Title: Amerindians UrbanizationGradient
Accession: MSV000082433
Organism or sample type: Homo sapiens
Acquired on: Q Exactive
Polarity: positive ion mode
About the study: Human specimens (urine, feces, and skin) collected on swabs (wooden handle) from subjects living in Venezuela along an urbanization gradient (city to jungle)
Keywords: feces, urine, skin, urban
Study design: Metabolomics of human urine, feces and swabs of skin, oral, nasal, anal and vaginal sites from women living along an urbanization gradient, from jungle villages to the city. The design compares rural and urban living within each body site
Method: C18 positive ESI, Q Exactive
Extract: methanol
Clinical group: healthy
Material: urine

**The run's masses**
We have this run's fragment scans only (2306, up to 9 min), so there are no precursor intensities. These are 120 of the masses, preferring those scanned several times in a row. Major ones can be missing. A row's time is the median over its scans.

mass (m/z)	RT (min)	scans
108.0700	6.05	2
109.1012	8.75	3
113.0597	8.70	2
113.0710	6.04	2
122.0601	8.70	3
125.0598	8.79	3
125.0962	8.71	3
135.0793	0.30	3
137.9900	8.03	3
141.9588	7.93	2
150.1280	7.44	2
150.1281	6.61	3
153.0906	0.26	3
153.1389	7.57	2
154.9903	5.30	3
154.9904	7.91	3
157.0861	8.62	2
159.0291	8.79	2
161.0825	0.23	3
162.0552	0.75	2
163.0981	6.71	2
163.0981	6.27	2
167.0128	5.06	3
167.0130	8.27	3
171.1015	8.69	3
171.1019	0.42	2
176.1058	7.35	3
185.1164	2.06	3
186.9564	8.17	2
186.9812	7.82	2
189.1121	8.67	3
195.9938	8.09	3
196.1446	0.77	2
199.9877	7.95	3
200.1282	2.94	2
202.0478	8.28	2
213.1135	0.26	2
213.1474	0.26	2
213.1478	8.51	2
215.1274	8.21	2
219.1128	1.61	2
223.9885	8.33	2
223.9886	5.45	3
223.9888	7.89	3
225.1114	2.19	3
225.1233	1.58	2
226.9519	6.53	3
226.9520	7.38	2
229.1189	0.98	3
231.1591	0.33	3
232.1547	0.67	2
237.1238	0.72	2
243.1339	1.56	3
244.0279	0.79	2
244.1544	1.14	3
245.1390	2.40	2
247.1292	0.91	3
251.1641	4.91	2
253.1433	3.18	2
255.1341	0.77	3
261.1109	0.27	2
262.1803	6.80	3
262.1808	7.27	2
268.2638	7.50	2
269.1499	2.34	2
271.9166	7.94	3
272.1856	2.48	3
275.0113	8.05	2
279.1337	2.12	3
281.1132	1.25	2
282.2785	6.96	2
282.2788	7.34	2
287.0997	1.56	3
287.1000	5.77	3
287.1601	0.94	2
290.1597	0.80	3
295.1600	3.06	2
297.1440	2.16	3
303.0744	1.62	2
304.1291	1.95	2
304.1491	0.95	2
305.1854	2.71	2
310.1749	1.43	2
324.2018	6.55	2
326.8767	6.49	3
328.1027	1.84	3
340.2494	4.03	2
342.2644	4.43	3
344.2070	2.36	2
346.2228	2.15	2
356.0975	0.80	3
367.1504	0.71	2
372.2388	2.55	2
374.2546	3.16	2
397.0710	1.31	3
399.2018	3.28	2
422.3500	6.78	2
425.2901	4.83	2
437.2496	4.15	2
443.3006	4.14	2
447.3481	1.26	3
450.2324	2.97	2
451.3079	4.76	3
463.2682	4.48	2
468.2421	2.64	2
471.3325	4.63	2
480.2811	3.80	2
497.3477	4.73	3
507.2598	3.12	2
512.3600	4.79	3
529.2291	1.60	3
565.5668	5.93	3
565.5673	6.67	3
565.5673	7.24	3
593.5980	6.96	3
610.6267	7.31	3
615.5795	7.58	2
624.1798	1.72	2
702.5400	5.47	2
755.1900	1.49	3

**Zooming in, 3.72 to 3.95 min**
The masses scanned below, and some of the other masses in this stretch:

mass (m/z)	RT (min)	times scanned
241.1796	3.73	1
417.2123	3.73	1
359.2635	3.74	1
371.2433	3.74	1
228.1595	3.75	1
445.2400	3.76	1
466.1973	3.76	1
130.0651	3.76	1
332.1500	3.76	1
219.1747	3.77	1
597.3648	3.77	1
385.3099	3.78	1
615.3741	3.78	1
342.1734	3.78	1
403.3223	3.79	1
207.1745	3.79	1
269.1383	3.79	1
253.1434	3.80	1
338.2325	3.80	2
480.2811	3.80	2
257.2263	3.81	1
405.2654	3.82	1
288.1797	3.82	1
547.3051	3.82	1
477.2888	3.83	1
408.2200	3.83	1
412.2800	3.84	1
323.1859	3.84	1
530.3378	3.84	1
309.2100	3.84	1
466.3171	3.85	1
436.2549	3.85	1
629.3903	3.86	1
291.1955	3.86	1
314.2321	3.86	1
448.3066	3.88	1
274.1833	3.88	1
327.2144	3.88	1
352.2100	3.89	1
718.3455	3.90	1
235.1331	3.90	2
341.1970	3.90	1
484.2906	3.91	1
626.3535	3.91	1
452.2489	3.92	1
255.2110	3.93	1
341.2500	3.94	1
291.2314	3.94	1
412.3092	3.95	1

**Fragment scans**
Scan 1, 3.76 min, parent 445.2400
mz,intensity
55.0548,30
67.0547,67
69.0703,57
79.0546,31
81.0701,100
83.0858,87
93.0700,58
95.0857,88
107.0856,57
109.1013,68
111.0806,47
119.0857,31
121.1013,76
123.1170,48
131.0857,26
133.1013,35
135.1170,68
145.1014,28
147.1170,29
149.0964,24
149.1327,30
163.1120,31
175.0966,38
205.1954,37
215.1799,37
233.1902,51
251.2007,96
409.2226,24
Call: Tentative composition C20H38NaO9+. This ion alone may not settle the call.
Assigned peaks: 55.0548 = C4H7+ | 67.0547 = C5H7+ | 69.0703 = C5H9+ | 79.0546 = C6H7+ | 81.0701 = C6H9+ | 83.0858 = C6H11+ | 93.0700 = C7H9+ | 95.0857 = C7H11+ | 107.0856 = C8H11+ | 109.1013 = C8H13+ | 111.0806 = C7H11O+ | 119.0857 = C9H11+ | 121.1013 = C9H13+ | 123.1170 = C9H15+ | 131.0857 = C10H11+ | 133.1013 = C10H13+ | 135.1170 = C10H15+ | 145.1014 = C11H13+ | 147.1170 = C11H15+ | 149.0964 = C10H13O+ | 149.1327 = C11H17+ | 163.1120 = C11H15O+ | 175.0966 = C8H15O4+ | 205.1954 = C15H25+ | 215.1799 = C16H23+ | 233.1902 = C16H25O+ | 251.2007 = C16H27O2+

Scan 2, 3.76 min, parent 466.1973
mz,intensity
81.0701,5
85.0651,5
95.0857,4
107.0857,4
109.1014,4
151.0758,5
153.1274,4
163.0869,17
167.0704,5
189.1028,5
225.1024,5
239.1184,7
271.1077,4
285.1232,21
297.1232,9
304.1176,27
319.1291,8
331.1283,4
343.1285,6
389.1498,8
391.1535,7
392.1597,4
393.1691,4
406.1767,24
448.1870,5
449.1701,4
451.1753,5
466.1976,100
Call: Ion C25H28N3O6+, likely [M+H]+ of C25H27N3O6; structure open. Class: Tetrapyrroles and derivatives.
Structure candidates for C25H27N3O6 [M+H]+, most likely first: 0.38 Uroerythrin, C=CC1=C(C)C(=O)N=C1C=c1[nH]c(=Cc2[nH]c(O)c(C)c2CCC(=O)O)c(CCC(=O)O)c1C | 0.35 C=CC1=C(C)C(=Cc2[nH]c(C=C3NC(=O)C(C)=C3CCC(=O)O)c(CCC(=O)O)c2C)NC1=O | 0.27 not listed
Assigned peaks: 81.0701 = C6H9+ | 85.0651 = C5H9O+ | 95.0857 = C7H11+ | 107.0857 = C8H11+ | 109.1014 = C8H13+ | 151.0758 = C9H11O2+ | 153.1274 = C10H17O+ | 163.0869 = C9H11N2O+ | 167.0704 = C9H11O3+ | 189.1028 = C11H13N2O+ | 225.1024 = C14H13N2O+ | 239.1184 = C15H15N2O+ | 271.1077 = C15H15N2O3+ | 285.1232 = C16H17N2O3+ | 297.1232 = C17H17N2O3+ | 304.1176 = C16H18NO5+ | 319.1291 = C16H19N2O5+ | 331.1283 = C17H19N2O5+ | 343.1285 = C18H19N2O5+ | 389.1498 = C23H21N2O4+ (C2H7NO2 lost) | 391.1535 = C24H23O5+ (CH5N3O lost) | 392.1597 = C22H22N3O4+ (C3H6O2 lost) | 393.1691 = C24H25O5+ (CH3N3O lost) | 406.1767 = C23H24N3O4+ (C2H4O2 lost) | 448.1870 = C25H26N3O5+ (H2O lost) | 449.1701 = C25H25N2O6+ (NH3 lost) | 451.1753 = C24H25N3O6+• | 466.1976 = precursor

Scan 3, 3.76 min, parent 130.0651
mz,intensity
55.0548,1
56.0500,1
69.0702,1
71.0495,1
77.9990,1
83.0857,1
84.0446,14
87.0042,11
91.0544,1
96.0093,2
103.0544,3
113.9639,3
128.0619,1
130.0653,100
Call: Tentative composition C9H8N+. Possibly formed in the source.

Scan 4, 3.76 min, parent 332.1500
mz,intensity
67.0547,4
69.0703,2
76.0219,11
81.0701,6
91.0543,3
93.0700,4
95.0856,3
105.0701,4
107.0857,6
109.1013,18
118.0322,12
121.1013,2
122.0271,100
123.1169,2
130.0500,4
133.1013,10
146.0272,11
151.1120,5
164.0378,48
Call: Fragments with one fitting formula: 133.1013 C10H13+, 109.1013 C8H13+, 107.0857 C8H11+, 81.0701 C6H9+. Formula: undetermined. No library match.

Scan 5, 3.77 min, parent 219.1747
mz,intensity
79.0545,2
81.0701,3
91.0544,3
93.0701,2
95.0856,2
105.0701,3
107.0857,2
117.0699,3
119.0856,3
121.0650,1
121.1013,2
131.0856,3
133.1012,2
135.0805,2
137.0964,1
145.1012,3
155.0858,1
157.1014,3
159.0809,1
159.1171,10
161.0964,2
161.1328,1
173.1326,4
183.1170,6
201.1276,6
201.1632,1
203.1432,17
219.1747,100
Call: Ion formula C15H23O+; adduct and structure open.
Assigned peaks: 79.0545 = C6H7+ | 81.0701 = C6H9+ | 91.0544 = C7H7+ | 93.0701 = C7H9+ | 95.0856 = C7H11+ | 105.0701 = C8H9+ | 107.0857 = C8H11+ | 117.0699 = C9H9+ | 119.0856 = C9H11+ | 121.0650 = C8H9O+ (C7H14 lost) | 121.1013 = C9H13+ (C6H10O lost) | 131.0856 = C10H11+ (C5H12O lost) | 133.1012 = C10H13+ (C5H10O lost) | 135.0805 = C9H11O+ (C6H12 lost) | 137.0964 = C9H13O+ (C6H10 lost) | 145.1012 = C11H13+ (C4H10O lost) | 157.1014 = C12H13+ | 159.1171 = C12H15+ (C3H8O lost) | 161.0964 = C11H13O+ (C4H10 lost) | 161.1328 = C12H17+ (C3H6O lost) | 173.1326 = C13H17+ (C2H6O lost) | 201.1632 = C15H21+ (H2O lost) | 203.1432 = C14H19O+ (CH4 lost) | 219.1747 = precursor

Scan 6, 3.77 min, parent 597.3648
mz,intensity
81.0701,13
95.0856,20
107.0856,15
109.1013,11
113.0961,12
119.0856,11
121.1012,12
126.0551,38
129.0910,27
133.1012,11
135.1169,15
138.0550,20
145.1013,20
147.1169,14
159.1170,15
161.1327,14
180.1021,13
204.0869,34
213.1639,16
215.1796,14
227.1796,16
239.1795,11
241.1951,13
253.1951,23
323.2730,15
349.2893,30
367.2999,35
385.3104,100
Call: Tentative composition C32H53O10+. Class: Steroids and steroid derivatives.
Assigned peaks: 81.0701 = C6H9+ | 95.0856 = C7H11+ | 107.0856 = C8H11+ | 109.1013 = C8H13+ | 113.0961 = C7H13O+ | 119.0856 = C9H11+ | 121.1012 = C9H13+ | 129.0910 = C7H13O2+ | 133.1012 = C10H13+ | 135.1169 = C10H15+ | 145.1013 = C11H13+ | 147.1169 = C11H15+ | 159.1170 = C12H15+ | 161.1327 = C12H17+ | 213.1639 = C16H21+ | 215.1796 = C16H23+ | 227.1796 = C17H23+ | 239.1795 = C18H23+ | 241.1951 = C18H25+ | 253.1951 = C19H25+ | 323.2730 = C24H35+ | 367.2999 = C26H39O+ | 385.3104 = C26H41O2+

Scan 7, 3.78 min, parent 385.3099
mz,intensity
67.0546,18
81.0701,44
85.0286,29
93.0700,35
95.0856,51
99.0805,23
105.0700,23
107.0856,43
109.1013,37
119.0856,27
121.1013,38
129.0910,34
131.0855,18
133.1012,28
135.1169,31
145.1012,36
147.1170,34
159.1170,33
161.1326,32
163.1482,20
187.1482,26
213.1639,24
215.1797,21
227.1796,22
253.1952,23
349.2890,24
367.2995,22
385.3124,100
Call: Ion formula C26H41O2+; adduct and structure open. Class: Steroids and steroid derivatives.
Assigned peaks: 67.0546 = C5H7+ | 81.0701 = C6H9+ | 85.0286 = C4H5O2+ | 93.0700 = C7H9+ | 95.0856 = C7H11+ | 99.0805 = C6H11O+ | 105.0700 = C8H9+ | 107.0856 = C8H11+ | 109.1013 = C8H13+ | 119.0856 = C9H11+ | 121.1013 = C9H13+ | 129.0910 = C7H13O2+ | 131.0855 = C10H11+ | 133.1012 = C10H13+ | 135.1169 = C10H15+ | 145.1012 = C11H13+ | 147.1170 = C11H15+ | 159.1170 = C12H15+ | 161.1326 = C12H17+ | 163.1482 = C12H19+ | 187.1482 = C14H19+ | 213.1639 = C16H21+ | 215.1797 = C16H23+ | 227.1796 = C17H23+ | 253.1952 = C19H25+ | 349.2890 = C26H37+ (2 H2O lost) | 367.2995 = C26H39O+ (H2O lost) | 385.3124 = precursor

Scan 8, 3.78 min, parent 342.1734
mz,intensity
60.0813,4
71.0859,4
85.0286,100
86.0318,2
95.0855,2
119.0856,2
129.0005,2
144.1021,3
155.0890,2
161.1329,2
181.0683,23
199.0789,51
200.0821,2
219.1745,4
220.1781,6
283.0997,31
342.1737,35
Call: Tentative composition C17H28NO4S+. This ion alone may not settle the call.
Assigned peaks: 60.0813 = C3H10N+ | 85.0286 = C4H5O2+ | 181.0683 = C10H13OS+ | 199.0789 = C10H15O2S+ | 283.0997 = C14H19O4S+ (C3H9N lost) | 342.1737 = precursor

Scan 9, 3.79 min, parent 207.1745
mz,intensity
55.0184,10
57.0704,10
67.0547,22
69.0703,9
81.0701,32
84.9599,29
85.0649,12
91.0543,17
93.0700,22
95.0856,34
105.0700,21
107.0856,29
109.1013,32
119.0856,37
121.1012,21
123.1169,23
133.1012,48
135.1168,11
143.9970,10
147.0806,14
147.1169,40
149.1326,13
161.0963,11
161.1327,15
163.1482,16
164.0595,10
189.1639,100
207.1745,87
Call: Ion formula C14H23O+; adduct and structure open.
Assigned peaks: 55.0184 = C3H3O+ | 57.0704 = C4H9+ | 67.0547 = C5H7+ | 69.0703 = C5H9+ | 81.0701 = C6H9+ | 85.0649 = C5H9O+ | 91.0543 = C7H7+ | 93.0700 = C7H9+ | 95.0856 = C7H11+ | 105.0700 = C8H9+ | 107.0856 = C8H11+ | 109.1013 = C8H13+ (C6H10O lost) | 119.0856 = C9H11+ (C5H12O lost) | 121.1012 = C9H13+ (C5H10O lost) | 123.1169 = C9H15+ (C5H8O lost) | 133.1012 = C10H13+ (C4H10O lost) | 135.1168 = C10H15+ (C4H8O lost) | 147.1169 = C11H15+ (C3H8O lost) | 149.1326 = C11H17+ (C3H6O lost) | 161.1327 = C12H17+ (C2H6O lost) | 163.1482 = C12H19+ (C2H4O lost) | 189.1639 = C14H21+ (H2O lost) | 207.1745 = precursor

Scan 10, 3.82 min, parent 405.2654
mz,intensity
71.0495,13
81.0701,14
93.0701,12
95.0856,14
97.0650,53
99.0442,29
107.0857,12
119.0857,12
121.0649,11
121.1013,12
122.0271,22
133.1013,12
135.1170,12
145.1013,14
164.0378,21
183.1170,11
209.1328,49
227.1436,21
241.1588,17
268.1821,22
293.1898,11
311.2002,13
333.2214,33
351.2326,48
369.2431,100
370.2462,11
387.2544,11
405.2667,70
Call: [M+H]+ of C24H36O5; a weak lead is 7alpha,12alpha-dihydroxy-3-oxochol-4-en-24-oate, CC(CCC(=O)O)C1CCC2C3C(O)CC4=CC(=O)CCC4(C)C3CC(O)C12C or something close to it. Class: Steroids and steroid derivatives.
Structure candidates for C24H36O5 [M+H]+, most likely first: 0.36 7alpha,12alpha-dihydroxy-3-oxochol-4-en-24-oate, CC(CCC(=O)O)C1CCC2C3C(O)CC4=CC(=O)CCC4(C)C3CC(O)C12C | 0.12 3alpha,12alpha-Dihydroxy-6-oxo-5beta-chol-7-en-24-oic Acid, CC(CCC(=O)O)C1CCC2C3=CC(=O)C4CC(O)CCC4(C)C3CC(O)C21C | 0.52 not listed
Assigned peaks: 71.0495 = C4H7O+ | 81.0701 = C6H9+ | 93.0701 = C7H9+ | 95.0856 = C7H11+ | 97.0650 = C6H9O+ | 99.0442 = C5H7O2+ | 107.0857 = C8H11+ | 119.0857 = C9H11+ | 121.0649 = C8H9O+ | 121.1013 = C9H13+ | 133.1013 = C10H13+ | 135.1170 = C10H15+ | 145.1013 = C11H13+ | 183.1170 = C14H15+ | 209.1328 = C16H17+ | 227.1436 = C16H19O+ | 241.1588 = C17H21O+ | 268.1821 = C19H24O+• | 293.1898 = C21H25O+ | 311.2002 = C21H27O2+ | 333.2214 = C24H29O+ | 351.2326 = C24H31O2+ (3 H2O lost) | 369.2431 = C24H33O3+ (2 H2O lost) | 387.2544 = C24H35O4+ (H2O lost) | 405.2667 = precursor

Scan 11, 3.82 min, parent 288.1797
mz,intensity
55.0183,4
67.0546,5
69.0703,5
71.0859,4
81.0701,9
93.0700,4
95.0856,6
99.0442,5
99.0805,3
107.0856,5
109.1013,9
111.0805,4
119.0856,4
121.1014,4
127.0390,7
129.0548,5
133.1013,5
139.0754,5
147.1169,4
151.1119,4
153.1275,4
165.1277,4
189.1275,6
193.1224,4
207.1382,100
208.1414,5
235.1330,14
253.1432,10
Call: Tentative composition C14H26NO5+.
Assigned peaks: 67.0546 = C5H7+ | 69.0703 = C5H9+ | 71.0859 = C5H11+ | 81.0701 = C6H9+ | 93.0700 = C7H9+ | 95.0856 = C7H11+ | 99.0442 = C5H7O2+ | 107.0856 = C8H11+ | 109.1013 = C8H13+ | 111.0805 = C7H11O+ | 127.0390 = C6H7O3+ | 129.0548 = C6H9O3+ | 133.1013 = C10H13+ | 139.0754 = C8H11O2+ | 147.1169 = C11H15+ | 153.1275 = C10H17O+ | 189.1275 = C13H17O+ | 193.1224 = C12H17O2+ | 207.1382 = C13H19O2+ | 235.1330 = C14H19O3+ (2 H2O + NH3 lost) | 253.1432 = C14H21O4+ (H2O + NH3 lost)

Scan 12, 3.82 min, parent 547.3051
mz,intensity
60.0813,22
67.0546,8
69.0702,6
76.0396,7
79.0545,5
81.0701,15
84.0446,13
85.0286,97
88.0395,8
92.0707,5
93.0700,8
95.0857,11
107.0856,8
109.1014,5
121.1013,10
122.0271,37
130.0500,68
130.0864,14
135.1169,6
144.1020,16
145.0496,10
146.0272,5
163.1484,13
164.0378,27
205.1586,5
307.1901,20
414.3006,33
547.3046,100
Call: Ion C26H47N2O8S+, likely [M+NH4]+ of C26H43NO8S; structure open. Class: Steroids and steroid derivatives. This scan alone may not settle the call.
Structure candidates for C26H43NO8S [M+NH4]+, most likely first: 0.17 CC(CCC(=O)NCC(=O)O)C1CCC2C3C(O)CC4CC(OS(=O)(=O)O)CCC4(C)C3CCC12C | 0.04 glycodeoxycholic acid 3-sulfate, CC(CCC(=O)NCC(=O)O)C1CCC2C3CCC4CC(OS(=O)(=O)O)CCC4(C)C3CC(O)C12C | 0.03 glycochenodeoxycholic acid 7-sulfate, CC(CCC(=O)NCC(=O)O)C1CCC2C3C(OS(=O)(=O)O)CC4CC(O)CCC4(C)C3CCC12C | 0.76 not listed
Assigned peaks: 60.0813 = C3H10N+ | 67.0546 = C5H7+ | 69.0702 = C5H9+ | 76.0396 = C2H6NO2+ | 79.0545 = C6H7+ | 81.0701 = C6H9+ | 84.0446 = C4H6NO+ | 85.0286 = C4H5O2+ | 88.0395 = C3H6NO2+ | 92.0707 = C3H10NO2+ | 93.0700 = C7H9+ | 95.0857 = C7H11+ | 107.0856 = C8H11+ | 109.1014 = C8H13+ | 121.1013 = C9H13+ | 122.0271 = C3H8NO2S+ | 130.0500 = C5H8NO3+ | 130.0864 = C6H12NO2+ | 135.1169 = C10H15+ | 144.1020 = C7H14NO2+ | 145.0496 = C6H9O4+ | 146.0272 = C5H8NO2S+ | 163.1484 = C12H19+ | 164.0378 = C5H10NO3S+ | 205.1586 = C14H21O+ | 307.1901 = C18H27O4+ | 547.3046 = precursor

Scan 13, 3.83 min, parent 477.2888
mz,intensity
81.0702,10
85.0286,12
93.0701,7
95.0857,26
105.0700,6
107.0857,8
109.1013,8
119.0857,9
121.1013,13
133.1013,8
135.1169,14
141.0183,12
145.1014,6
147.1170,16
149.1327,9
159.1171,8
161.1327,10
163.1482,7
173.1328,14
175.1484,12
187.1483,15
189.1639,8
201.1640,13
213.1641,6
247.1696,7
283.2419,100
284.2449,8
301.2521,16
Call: Fragments with one fitting formula: 173.1328 C13H17+, 163.1482 C12H19+, 161.1327 C12H17+, 159.1171 C12H15+, 149.1327 C11H17+, 147.1170 C11H15+, 145.1014 C11H13+, 135.1169 C10H15+, 133.1013 C10H13+, 121.1013 C9H13+, 119.0857 C9H11+, 109.1013 C8H13+, 107.0857 C8H11+, 105.0700 C8H9+, 95.0857 C7H11+, 93.0701 C7H9+, 85.0286 C4H5O2+, 81.0702 C6H9+. Candidate ion formulas, none certain: C24H47O5P2+ 0.19; C24H45O7S+ 0.12. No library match.

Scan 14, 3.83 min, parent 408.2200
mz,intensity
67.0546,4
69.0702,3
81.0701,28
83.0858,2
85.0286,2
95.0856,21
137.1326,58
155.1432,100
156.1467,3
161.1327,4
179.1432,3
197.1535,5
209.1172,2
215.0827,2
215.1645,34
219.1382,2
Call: Ion C18H34NO9+, likely [M+NH4]+ of C18H30O9; structure open.
Assigned peaks: 67.0546 = C5H7+ | 81.0701 = C6H9+ | 95.0856 = C7H11+ | 137.1326 = C10H17+ | 155.1432 = C10H19O+ | 197.1535 = C12H21O2+ | 215.1645 = C12H23O3+

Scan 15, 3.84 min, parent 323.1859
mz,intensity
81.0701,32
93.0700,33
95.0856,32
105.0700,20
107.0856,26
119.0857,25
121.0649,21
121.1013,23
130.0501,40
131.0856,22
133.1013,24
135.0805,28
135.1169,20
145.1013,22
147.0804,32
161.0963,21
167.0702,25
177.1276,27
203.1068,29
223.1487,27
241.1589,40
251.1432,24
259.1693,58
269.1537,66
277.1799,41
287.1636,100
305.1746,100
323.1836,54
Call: Ion formula C18H27O5+; adduct and structure open. This scan alone may not settle the call.
Assigned peaks: 81.0701 = C6H9+ | 93.0700 = C7H9+ | 95.0856 = C7H11+ | 105.0700 = C8H9+ | 107.0856 = C8H11+ | 119.0857 = C9H11+ | 121.0649 = C8H9O+ | 121.1013 = C9H13+ | 131.0856 = C10H11+ | 133.1013 = C10H13+ | 135.0805 = C9H11O+ | 135.1169 = C10H15+ | 145.1013 = C11H13+ | 147.0804 = C10H11O+ | 161.0963 = C11H13O+ | 167.0702 = C9H11O3+ | 177.1276 = C12H17O+ | 203.1068 = C13H15O2+ | 223.1487 = C17H19+ | 241.1589 = C17H21O+ | 251.1432 = C18H19O+ | 259.1693 = C17H23O2+ (CH2O2 + H2O lost) | 269.1537 = C18H21O2+ (3 H2O lost) | 277.1799 = C17H25O3+ (CH2O2 lost) | 287.1636 = C18H23O3+ (2 H2O lost) | 305.1746 = C18H25O4+ (H2O lost) | 323.1836 = precursor

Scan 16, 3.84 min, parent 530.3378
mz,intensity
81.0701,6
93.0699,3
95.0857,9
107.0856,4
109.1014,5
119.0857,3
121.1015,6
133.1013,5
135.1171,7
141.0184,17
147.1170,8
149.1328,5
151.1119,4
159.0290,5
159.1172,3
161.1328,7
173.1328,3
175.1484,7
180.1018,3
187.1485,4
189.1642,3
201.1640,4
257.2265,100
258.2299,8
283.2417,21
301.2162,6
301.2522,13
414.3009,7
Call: Fragments with one fitting formula: 161.1328 C12H17+, 147.1170 C11H15+, 135.1171 C10H15+, 121.1015 C9H13+, 109.1014 C8H13+, 95.0857 C7H11+, 81.0701 C6H9+. Formula: undetermined. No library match.

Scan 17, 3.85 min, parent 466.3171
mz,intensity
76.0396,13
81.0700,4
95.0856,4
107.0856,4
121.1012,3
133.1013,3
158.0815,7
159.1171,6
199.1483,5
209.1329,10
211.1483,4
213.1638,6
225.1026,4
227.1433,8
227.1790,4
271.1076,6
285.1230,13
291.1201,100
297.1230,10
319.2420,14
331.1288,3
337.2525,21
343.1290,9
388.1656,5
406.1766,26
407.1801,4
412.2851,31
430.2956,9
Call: Ion formula C26H44NO6+; adduct and structure open.

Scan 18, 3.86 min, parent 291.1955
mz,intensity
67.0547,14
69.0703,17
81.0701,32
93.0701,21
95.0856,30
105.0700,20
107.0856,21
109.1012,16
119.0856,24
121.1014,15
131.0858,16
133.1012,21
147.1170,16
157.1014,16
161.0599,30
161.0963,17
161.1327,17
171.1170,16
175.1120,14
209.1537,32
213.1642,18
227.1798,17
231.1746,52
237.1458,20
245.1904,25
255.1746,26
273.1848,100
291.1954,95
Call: Ion formula C18H27O3+; adduct and structure open.
Assigned peaks: 67.0547 = C5H7+ | 69.0703 = C5H9+ | 81.0701 = C6H9+ | 93.0701 = C7H9+ | 95.0856 = C7H11+ | 105.0700 = C8H9+ | 107.0856 = C8H11+ | 109.1012 = C8H13+ | 119.0856 = C9H11+ | 121.1014 = C9H13+ | 131.0858 = C10H11+ | 133.1012 = C10H13+ | 147.1170 = C11H15+ | 157.1014 = C12H13+ | 161.0599 = C10H9O2+ | 161.0963 = C11H13O+ | 161.1327 = C12H17+ | 171.1170 = C13H15+ | 175.1120 = C12H15O+ | 209.1537 = C13H21O2+ (C5H6O lost) | 213.1642 = C16H21+ (C2H6O3 lost) | 227.1798 = C17H23+ (CH2O2 + H2O lost) | 231.1746 = C16H23O+ (C2H4O2 lost) | 245.1904 = C17H25O+ (CH2O2 lost) | 255.1746 = C18H23O+ (2 H2O lost) | 273.1848 = C18H25O2+ (H2O lost) | 291.1954 = precursor

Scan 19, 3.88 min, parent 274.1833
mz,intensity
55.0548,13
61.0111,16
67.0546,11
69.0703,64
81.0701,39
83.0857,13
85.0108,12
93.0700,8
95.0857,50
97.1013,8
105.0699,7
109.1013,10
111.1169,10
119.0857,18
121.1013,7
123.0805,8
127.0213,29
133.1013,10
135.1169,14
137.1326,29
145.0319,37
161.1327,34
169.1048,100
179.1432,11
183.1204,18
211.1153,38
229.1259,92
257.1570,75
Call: Ion formula C14H28NO2S+; adduct and structure open.
Assigned peaks: 55.0548 = C4H7+ | 61.0111 = C2H5S+ | 67.0546 = C5H7+ | 69.0703 = C5H9+ | 81.0701 = C6H9+ | 83.0857 = C6H11+ | 85.0108 = C4H5S+ | 93.0700 = C7H9+ | 95.0857 = C7H11+ | 97.1013 = C7H13+ | 105.0699 = C8H9+ | 109.1013 = C8H13+ | 111.1169 = C8H15+ | 119.0857 = C9H11+ | 121.1013 = C9H13+ | 123.0805 = C8H11O+ | 127.0213 = C6H7OS+ | 133.1013 = C10H13+ | 135.1169 = C10H15+ | 137.1326 = C10H17+ | 145.0319 = C6H9O2S+ | 161.1327 = C12H17+ | 169.1048 = C10H17S+ | 179.1432 = C12H19O+ | 183.1204 = C11H19S+ (C3H9NO2 lost) | 211.1153 = C12H19OS+ | 229.1259 = C12H21O2S+ (C2H7N lost) | 257.1570 = C14H25O2S+ (NH3 lost)

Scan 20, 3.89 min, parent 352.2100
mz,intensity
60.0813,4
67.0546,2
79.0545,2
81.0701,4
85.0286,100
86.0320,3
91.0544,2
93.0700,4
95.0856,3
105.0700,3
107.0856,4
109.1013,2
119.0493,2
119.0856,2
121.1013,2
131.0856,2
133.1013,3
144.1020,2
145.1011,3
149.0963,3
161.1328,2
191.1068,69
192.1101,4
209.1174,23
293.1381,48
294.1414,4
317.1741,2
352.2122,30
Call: Ion formula C19H30NO5+; adduct and structure open.
Assigned peaks: 85.0286 = C4H5O2+ | 191.1068 = C12H15O2+ | 209.1174 = C12H17O3+ | 293.1381 = C16H21O5+ (C3H9N lost) | 352.2122 = precursor

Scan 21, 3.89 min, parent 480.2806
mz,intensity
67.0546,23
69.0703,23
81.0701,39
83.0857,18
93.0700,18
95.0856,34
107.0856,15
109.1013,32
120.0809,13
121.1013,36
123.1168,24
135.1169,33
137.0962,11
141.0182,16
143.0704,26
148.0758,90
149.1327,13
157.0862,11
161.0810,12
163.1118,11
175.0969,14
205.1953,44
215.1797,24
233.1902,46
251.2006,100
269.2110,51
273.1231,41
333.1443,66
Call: Tentative composition C22H42NO10+.
Assigned peaks: 67.0546 = C5H7+ | 69.0703 = C5H9+ | 81.0701 = C6H9+ | 83.0857 = C6H11+ | 93.0700 = C7H9+ | 95.0856 = C7H11+ | 107.0856 = C8H11+ | 109.1013 = C8H13+ | 121.1013 = C9H13+ | 123.1168 = C9H15+ | 135.1169 = C10H15+ | 137.0962 = C9H13O+ | 141.0182 = C6H5O4+ | 143.0704 = C7H11O3+ | 149.1327 = C11H17+ | 157.0862 = C8H13O3+ | 161.0810 = C7H13O4+ | 163.1118 = C11H15O+ | 175.0969 = C8H15O4+ | 205.1953 = C15H25+ | 215.1797 = C16H23+ | 233.1902 = C16H25O+ | 251.2006 = C16H27O2+ | 269.2110 = C16H29O3+

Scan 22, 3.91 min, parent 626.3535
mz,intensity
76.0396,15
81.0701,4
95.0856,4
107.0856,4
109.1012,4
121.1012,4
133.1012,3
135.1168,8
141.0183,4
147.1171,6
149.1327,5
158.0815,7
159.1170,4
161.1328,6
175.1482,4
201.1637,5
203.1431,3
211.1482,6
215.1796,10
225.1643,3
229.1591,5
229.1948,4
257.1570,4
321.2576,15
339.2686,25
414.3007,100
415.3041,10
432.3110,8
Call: Ion C32H52NO11+, likely [M+H]+ of C32H51NO11; structure open. Class: Steroids and steroid derivatives.
Structure candidates for C32H51NO11 [M+H]+, most likely first: 0.17 Glycochenodeoxycholic acid 3-glucuronide, CC(CCC(=O)NCC(=O)O)C1CCC2C3C(O)CC4CC(OC5OC(C(=O)O)C(O)C(O)C5O)CCC4(C)C3CCC12C | 0.12 CC(CCC(=O)NCC(=O)O)C1CCC2C3CCC4CC(OC5OC(C(=O)O)C(O)C(O)C5O)CCC4(C)C3CC(O)C12C (in silico) | 0.71 not listed
Assigned peaks: 76.0396 = C2H6NO2+ | 107.0856 = C8H11+ | 121.1012 = C9H13+ | 135.1168 = C10H15+ | 141.0183 = C6H5O4+ | 147.1171 = C11H15+ | 149.1327 = C11H17+ | 158.0815 = C7H12NO3+ | 161.1328 = C12H17+ | 201.1637 = C15H21+ | 211.1482 = C16H19+ | 215.1796 = C16H23+ | 229.1591 = C16H21O+ | 321.2576 = C24H33+ | 339.2686 = C24H35O+ | 414.3007 = C26H40NO3+ | 432.3110 = C26H42NO4+

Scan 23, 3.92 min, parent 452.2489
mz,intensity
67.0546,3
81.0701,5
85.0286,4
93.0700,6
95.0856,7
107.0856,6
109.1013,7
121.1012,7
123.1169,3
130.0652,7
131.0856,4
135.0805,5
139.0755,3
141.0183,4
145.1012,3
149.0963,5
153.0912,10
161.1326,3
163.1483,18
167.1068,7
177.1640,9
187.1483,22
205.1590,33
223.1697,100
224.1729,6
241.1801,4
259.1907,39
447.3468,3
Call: Ion C20H38NO10+, likely [M+NH4]+ of C20H34O10; structure open. Class: Fatty Acyls.
Assigned peaks: 81.0701 = C6H9+ | 85.0286 = C4H5O2+ | 93.0700 = C7H9+ | 95.0856 = C7H11+ | 107.0856 = C8H11+ | 109.1013 = C8H13+ | 121.1012 = C9H13+ | 135.0805 = C9H11O+ | 141.0183 = C6H5O4+ | 149.0963 = C10H13O+ | 153.0912 = C9H13O2+ | 163.1483 = C12H19+ | 167.1068 = C10H15O2+ | 177.1640 = C13H21+ | 187.1483 = C14H19+ | 205.1590 = C14H21O+ | 223.1697 = C14H23O2+ | 241.1801 = C14H25O3+ | 259.1907 = C14H27O4+

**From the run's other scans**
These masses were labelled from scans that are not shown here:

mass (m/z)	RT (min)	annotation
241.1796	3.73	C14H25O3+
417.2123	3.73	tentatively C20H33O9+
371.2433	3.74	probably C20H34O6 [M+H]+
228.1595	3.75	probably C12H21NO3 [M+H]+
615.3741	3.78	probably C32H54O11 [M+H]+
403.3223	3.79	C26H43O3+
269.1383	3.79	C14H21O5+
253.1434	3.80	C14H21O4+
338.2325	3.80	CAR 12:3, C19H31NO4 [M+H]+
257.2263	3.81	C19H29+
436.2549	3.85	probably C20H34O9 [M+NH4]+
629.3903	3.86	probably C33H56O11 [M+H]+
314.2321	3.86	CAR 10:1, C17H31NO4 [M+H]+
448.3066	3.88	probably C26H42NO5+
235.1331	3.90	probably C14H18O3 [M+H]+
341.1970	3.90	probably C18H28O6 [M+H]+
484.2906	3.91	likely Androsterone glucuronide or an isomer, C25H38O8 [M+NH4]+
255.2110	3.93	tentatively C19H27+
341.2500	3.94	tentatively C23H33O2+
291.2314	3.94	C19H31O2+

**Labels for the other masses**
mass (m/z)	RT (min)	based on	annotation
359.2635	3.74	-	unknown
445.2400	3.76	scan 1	tentatively C20H38NaO9+
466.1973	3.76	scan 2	probably C25H27N3O6 [M+H]+
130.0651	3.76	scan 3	tentatively C9H8N+
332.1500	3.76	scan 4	unknown
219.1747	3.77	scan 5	C15H23O+
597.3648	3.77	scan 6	tentatively C32H53O10+
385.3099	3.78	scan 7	C26H41O2+
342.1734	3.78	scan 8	tentatively C17H28NO4S+
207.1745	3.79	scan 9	C14H23O+
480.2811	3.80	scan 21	tentatively C22H42NO10+
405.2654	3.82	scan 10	tentatively 7alpha,12alpha-dihydroxy-3-oxochol-4-en-24-oate or an isomer, C24H36O5 [M+H]+
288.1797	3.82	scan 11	tentatively C14H26NO5+
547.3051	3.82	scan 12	probably C26H43NO8S [M+NH4]+
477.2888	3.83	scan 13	unknown
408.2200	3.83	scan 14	probably C18H30O9 [M+NH4]+
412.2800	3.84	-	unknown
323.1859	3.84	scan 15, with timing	probably [M+H-H2O]+ of the molecule that gives 341.1970 (C18H28O6)
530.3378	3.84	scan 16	unknown
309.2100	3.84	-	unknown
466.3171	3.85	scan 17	probably C26H44NO6+
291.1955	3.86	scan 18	C18H27O3+
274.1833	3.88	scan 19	C14H28NO2S+
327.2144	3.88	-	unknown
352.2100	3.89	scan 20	C19H30NO5+
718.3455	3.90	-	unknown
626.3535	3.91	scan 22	probably C32H51NO11 [M+H]+
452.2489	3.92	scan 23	probably C20H34O10 [M+NH4]+
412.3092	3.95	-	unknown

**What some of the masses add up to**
- At 3.90 min, 2 masses probably come from one molecule, C18H28O6: 341.1970 [M+H]+ and 323.1859 [M+H-H2O]+.